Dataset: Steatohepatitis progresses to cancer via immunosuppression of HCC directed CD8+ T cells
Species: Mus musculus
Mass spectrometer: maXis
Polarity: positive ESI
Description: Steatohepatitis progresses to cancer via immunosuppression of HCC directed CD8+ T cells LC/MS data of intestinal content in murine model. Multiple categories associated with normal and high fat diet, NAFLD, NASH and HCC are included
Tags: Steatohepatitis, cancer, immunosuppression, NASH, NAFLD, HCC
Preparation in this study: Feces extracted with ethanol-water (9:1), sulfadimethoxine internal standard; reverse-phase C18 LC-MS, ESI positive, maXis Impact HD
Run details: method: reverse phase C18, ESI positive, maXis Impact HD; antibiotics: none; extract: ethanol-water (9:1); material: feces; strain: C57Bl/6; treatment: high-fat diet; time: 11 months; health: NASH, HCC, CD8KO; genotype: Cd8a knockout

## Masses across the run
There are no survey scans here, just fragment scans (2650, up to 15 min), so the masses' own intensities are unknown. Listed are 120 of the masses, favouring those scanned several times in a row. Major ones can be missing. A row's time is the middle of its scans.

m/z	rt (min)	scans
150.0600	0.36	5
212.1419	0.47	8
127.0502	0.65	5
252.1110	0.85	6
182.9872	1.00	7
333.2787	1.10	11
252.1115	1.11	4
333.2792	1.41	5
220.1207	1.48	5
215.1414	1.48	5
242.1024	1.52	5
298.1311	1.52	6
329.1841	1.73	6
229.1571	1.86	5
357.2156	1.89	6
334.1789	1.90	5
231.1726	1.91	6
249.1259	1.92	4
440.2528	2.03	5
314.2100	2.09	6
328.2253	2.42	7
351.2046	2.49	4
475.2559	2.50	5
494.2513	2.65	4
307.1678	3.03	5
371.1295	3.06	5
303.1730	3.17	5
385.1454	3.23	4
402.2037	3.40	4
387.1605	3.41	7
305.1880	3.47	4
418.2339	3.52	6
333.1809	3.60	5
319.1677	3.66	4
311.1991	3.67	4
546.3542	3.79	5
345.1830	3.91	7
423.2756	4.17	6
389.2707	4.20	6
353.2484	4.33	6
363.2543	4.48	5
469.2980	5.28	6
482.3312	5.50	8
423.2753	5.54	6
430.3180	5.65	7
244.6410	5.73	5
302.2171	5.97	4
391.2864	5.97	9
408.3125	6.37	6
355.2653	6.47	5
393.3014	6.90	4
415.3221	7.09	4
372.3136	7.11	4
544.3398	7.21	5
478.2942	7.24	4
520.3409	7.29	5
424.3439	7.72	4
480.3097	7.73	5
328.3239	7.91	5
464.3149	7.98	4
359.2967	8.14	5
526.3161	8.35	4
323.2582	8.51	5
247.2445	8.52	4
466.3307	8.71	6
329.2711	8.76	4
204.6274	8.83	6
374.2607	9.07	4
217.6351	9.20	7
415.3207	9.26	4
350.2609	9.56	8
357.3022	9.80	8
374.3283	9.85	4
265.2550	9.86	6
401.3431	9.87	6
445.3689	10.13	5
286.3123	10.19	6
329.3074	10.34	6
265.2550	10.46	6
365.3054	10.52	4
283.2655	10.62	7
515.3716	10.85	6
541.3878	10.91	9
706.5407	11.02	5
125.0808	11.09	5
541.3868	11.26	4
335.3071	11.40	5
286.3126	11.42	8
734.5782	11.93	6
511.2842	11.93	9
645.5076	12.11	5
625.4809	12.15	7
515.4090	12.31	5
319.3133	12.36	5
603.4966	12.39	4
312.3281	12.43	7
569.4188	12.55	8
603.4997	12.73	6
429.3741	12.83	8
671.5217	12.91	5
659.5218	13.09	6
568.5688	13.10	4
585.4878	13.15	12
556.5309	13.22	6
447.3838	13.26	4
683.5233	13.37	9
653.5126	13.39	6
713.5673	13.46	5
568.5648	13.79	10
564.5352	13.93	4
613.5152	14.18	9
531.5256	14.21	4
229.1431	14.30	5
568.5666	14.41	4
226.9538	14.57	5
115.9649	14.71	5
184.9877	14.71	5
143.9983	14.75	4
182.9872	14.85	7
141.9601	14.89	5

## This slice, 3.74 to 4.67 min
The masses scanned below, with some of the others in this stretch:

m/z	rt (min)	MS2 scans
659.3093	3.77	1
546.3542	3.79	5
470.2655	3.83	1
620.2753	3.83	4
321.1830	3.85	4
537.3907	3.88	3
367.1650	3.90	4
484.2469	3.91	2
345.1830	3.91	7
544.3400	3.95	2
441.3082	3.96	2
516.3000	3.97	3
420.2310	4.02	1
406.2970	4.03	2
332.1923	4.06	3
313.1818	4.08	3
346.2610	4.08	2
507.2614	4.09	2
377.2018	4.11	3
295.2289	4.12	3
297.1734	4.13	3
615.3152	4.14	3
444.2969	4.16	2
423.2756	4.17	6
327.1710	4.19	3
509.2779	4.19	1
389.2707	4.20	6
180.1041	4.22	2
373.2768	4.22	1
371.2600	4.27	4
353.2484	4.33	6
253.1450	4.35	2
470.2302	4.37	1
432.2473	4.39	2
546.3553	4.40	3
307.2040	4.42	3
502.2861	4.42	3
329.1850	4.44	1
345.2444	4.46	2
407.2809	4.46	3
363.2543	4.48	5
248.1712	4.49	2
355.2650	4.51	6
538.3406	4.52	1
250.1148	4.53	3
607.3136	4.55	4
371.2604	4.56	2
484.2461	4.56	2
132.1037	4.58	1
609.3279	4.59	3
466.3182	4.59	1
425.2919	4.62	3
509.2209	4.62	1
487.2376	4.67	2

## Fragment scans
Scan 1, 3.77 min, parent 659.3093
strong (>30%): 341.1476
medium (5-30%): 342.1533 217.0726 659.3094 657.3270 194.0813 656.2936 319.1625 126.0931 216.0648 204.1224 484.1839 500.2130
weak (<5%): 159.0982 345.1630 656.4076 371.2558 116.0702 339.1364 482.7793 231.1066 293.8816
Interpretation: Ion C34H44N4NaO8+, likely [2M+Na]+ of C17H22N2O4; structure open. Another ion of the same compound would help confirm this.

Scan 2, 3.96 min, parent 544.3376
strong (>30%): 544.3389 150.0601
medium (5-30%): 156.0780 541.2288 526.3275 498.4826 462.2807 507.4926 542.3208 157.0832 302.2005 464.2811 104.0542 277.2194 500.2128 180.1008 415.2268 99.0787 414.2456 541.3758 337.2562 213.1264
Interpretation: Mass differences fit H2O to 526.3275.

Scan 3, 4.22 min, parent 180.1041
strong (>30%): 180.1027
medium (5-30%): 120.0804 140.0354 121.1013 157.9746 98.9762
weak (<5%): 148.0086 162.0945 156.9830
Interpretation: Ion formula C10H14NO2+; adduct and structure open. This scan alone may not settle the call.

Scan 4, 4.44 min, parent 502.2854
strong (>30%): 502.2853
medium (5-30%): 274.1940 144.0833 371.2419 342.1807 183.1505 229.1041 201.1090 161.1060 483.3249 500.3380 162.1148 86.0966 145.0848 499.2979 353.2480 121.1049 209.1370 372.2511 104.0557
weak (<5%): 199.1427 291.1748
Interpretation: Best ion formula, uncertain: C26H40N5O3S+. This scan alone may not settle the call.

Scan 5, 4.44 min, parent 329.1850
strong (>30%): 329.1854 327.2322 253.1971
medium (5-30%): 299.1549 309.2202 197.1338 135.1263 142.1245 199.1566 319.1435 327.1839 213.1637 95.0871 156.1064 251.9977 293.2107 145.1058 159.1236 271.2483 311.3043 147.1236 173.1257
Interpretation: Best ion formula, uncertain: C17H26N2NaO3+. Another ion of the same compound would help confirm this. Some main peaks are unassigned, so the spectrum may be mixed.

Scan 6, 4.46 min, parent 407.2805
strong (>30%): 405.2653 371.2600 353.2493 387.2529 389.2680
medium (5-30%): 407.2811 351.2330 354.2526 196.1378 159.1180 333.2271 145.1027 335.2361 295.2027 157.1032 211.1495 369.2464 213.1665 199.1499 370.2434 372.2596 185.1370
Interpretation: Ion formula C24H39O5+; adduct and structure open.

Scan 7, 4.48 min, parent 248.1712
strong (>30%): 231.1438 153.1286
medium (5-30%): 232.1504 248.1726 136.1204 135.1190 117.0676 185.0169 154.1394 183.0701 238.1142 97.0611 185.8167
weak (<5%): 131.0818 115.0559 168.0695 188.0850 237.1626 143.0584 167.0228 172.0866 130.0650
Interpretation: Best ion formula, uncertain: C12H26NO2S+. This scan alone may not settle the call.

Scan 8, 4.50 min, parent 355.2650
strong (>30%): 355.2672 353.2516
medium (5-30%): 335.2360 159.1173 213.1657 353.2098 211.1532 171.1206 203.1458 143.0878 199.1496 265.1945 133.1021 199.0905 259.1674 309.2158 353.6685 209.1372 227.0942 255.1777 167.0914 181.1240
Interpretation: Best ion formula, uncertain: C24H35O2+.

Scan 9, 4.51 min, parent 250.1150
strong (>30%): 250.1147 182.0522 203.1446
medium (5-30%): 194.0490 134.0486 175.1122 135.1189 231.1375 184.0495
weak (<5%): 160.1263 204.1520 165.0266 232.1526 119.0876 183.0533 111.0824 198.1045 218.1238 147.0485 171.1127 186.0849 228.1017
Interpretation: [M+H]+ of C11H15N5S; best candidate, uncertain: N-(3-methylbut-2-enyl)-2-methylsulfanyl-7H-purin-6-amine, CSc1nc(NCC=C(C)C)c2[nH]cnc2n1.
Candidates for C11H15N5S [M+H]+, with the chance of each:
- N-(3-methylbut-2-enyl)-2-methylsulfanyl-7H-purin-6-amine, CSc1nc(NCC=C(C)C)c2[nH]cnc2n1 56%
- other 44%

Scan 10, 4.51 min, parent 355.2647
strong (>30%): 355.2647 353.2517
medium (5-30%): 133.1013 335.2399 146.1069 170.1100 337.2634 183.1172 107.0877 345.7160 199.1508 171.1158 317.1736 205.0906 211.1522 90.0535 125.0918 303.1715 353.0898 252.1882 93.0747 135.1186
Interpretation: Ion formula C24H35O2+; adduct and structure open. This scan alone may not settle the call.

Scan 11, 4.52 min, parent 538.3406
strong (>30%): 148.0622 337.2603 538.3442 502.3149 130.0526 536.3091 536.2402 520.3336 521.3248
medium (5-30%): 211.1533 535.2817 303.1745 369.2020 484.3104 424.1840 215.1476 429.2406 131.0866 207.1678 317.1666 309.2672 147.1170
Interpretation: Best ion formula, uncertain: C29H48NO8+. Class: Steroids and steroid derivatives.

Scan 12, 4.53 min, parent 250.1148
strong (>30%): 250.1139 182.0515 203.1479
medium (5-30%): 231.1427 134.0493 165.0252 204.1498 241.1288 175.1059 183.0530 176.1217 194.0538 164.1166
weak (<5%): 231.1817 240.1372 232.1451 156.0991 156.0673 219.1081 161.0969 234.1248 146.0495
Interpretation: [M+H]+ of C11H15N5S; best candidate, uncertain: N-(3-methylbut-2-enyl)-2-methylsulfanyl-7H-purin-6-amine, CSc1nc(NCC=C(C)C)c2[nH]cnc2n1.
Candidates for C11H15N5S [M+H]+, with the chance of each:
- N-(3-methylbut-2-enyl)-2-methylsulfanyl-7H-purin-6-amine, CSc1nc(NCC=C(C)C)c2[nH]cnc2n1 56%
- other 44%

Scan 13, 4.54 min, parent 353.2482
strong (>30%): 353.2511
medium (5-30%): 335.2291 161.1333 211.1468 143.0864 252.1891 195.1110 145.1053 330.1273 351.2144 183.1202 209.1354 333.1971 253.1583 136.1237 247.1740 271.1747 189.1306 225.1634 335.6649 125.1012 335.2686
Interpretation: Best ion formula, uncertain: C24H33O2+. This scan alone may not settle the call.

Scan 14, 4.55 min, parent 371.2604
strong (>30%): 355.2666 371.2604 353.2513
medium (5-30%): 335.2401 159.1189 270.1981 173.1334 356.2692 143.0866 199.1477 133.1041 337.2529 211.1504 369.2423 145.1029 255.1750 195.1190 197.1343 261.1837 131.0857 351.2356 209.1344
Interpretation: Ion formula C24H35O3+; adduct and structure open.

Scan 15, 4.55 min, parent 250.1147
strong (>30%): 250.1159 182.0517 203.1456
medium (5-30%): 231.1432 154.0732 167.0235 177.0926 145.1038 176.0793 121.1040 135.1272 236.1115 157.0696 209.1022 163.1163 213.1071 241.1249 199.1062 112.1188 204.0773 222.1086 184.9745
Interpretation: Best ion formula, uncertain: C11H16N5S+. This scan alone may not settle the call.

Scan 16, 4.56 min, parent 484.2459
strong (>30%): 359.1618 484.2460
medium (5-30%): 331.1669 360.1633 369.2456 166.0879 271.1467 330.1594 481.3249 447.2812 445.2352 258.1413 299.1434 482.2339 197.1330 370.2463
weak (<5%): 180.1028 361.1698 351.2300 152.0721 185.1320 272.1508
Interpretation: Ion C26H34N3O6+, likely [M+H]+ of C26H33N3O6; structure open. Class: Tetrapyrroles and derivatives. This scan alone may not settle the call.

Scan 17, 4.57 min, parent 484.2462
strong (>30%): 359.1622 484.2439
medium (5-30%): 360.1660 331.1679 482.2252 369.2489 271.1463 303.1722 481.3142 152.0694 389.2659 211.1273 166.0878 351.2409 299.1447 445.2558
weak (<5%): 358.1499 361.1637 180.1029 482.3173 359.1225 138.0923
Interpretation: Best ion formula, uncertain: C26H34N3O6+. This scan alone may not settle the call.

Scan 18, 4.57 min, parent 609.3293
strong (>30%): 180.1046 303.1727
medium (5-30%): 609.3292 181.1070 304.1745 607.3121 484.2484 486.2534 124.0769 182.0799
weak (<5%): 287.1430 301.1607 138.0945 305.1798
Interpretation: Ion C33H45N4O7+, likely [M+H]+ of C33H44N4O7; structure open.

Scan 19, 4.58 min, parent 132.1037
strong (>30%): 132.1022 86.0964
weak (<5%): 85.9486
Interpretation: Ion C6H14NO2+, likely [M+H]+ of C6H13NO2; structure open.
Candidates for C6H13NO2 [M+H]+, with the chance of each:
- Isoleucine, CCC(C)C(N)C(=O)O 28%
- Leucine, CC(C)CC(N)C(=O)O 4%
- other 68%

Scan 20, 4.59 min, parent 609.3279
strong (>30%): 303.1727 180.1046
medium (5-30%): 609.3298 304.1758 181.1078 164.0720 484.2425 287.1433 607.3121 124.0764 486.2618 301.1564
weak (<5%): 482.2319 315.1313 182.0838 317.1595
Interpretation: Ion C33H45N4O7+, likely [M+H]+ of C33H44N4O7; structure open. Class: Tetrapyrroles and derivatives.

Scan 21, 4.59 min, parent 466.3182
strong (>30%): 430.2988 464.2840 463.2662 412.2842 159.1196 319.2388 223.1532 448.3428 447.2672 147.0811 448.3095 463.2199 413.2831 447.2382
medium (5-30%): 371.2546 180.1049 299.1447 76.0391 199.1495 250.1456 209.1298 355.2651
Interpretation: Best ion formula, uncertain: C26H44NO6+. Class: Steroids and steroid derivatives.
Candidates for C26H43NO6 [M+H]+, with the chance of each:
- glycocholic acid, CC(CCC(=O)NCC(=O)O)C1CCC2C3C(O)CC4CC(O)CCC4(C)C3CC(O)C12C 7%
- CC(CCC(=O)NCC(=O)O)C1CCC2C3(O)CCC4CC(O)CCC4(C)C3CC(O)C12C 6%
- glycohyocholic acid, CC(CCC(=O)NCC(=O)O)C1CCC2C3C(O)C(O)C4CC(O)CCC4(C)C3CCC12C 5%
- CC(CCC(=O)NCC(=O)O)C1CCC2C3CC(O)C4CC(O)CCC4(C)C3CC(O)C12C 4%
- other 78%

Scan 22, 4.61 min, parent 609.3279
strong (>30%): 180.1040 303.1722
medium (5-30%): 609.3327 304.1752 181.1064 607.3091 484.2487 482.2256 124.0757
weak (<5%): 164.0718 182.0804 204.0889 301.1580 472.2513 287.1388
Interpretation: Ion C33H45N4O7+, likely [M+H]+ of C33H44N4O7; structure open. Class: Tetrapyrroles and derivatives.

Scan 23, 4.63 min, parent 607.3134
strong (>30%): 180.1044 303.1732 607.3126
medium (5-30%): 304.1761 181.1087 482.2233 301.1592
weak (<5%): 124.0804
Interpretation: Ion C33H43N4O7+, likely [M+H]+ of C33H42N4O7; structure open. Class: Tetrapyrroles and derivatives.

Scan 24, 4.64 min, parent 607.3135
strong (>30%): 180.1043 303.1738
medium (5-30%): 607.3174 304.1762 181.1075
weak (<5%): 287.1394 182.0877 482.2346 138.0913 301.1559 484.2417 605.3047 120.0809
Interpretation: Ion C33H43N4O7+, likely [M+H]+ of C33H42N4O7; structure open. Class: Tetrapyrroles and derivatives.

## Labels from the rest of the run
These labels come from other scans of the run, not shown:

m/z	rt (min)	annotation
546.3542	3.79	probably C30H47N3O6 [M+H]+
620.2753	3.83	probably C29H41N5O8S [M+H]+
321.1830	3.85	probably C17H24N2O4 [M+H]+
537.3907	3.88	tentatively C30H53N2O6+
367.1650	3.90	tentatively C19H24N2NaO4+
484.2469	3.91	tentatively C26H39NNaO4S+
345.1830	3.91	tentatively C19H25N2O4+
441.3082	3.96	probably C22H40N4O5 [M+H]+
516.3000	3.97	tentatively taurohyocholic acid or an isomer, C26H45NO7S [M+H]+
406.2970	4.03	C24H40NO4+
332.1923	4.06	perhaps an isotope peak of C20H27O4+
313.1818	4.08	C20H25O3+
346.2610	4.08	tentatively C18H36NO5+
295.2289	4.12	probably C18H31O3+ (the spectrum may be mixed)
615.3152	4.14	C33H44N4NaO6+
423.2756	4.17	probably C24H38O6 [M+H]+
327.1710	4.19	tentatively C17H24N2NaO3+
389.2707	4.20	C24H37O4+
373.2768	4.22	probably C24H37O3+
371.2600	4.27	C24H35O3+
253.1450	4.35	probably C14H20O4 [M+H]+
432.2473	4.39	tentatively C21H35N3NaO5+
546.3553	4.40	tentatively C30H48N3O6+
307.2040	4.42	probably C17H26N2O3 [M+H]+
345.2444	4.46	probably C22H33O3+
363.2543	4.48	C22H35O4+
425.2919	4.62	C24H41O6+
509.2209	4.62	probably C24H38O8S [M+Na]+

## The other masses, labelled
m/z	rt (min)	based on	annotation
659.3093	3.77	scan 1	probably C17H22N2O4 [2M+Na]+
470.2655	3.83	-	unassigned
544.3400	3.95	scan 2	unassigned
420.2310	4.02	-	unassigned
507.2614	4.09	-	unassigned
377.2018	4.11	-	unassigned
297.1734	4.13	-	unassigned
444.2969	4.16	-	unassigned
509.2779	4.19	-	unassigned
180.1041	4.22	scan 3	probably C10H14NO2+
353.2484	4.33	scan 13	tentatively C24H33O2+
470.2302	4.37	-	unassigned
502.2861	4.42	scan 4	tentatively C26H40N5O3S+
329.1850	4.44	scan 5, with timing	probably [M+Na]+ of the molecule that gives 307.2040 (C17H26N2O3)
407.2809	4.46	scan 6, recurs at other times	probably C24H39O5+ (perhaps background, or a peak's tail)
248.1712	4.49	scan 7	tentatively C12H26NO2S+
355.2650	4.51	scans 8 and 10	tentatively C24H35O2+
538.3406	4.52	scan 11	tentatively C29H48NO8+
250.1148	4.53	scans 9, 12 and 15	tentatively N-(3-methylbut-2-enyl)-2-methylsulfanyl-7H-purin-6-amine, C11H15N5S [M+H]+
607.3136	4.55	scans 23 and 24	probably C33H42N4O7 [M+H]+
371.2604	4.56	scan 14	C24H35O3+
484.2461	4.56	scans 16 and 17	probably C26H33N3O6 [M+H]+
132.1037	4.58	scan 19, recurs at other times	probably C6H13NO2 [M+H]+ (perhaps background, or a peak's tail)
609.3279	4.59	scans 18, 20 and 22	probably C33H44N4O7 [M+H]+
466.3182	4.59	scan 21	tentatively C26H44NO6+
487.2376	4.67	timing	probably [M+H]+ of the molecule that gives 509.2209 (C24H38O8S)

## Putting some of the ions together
- At 4.42 min, 2 masses probably come from one molecule, C17H26N2O3: 307.2040 [M+H]+ and 329.1850 [M+Na]+.
- At 4.62 min, 2 masses probably come from one molecule, C24H38O8S: 509.2209 [M+Na]+ and 487.2376 [M+H]+.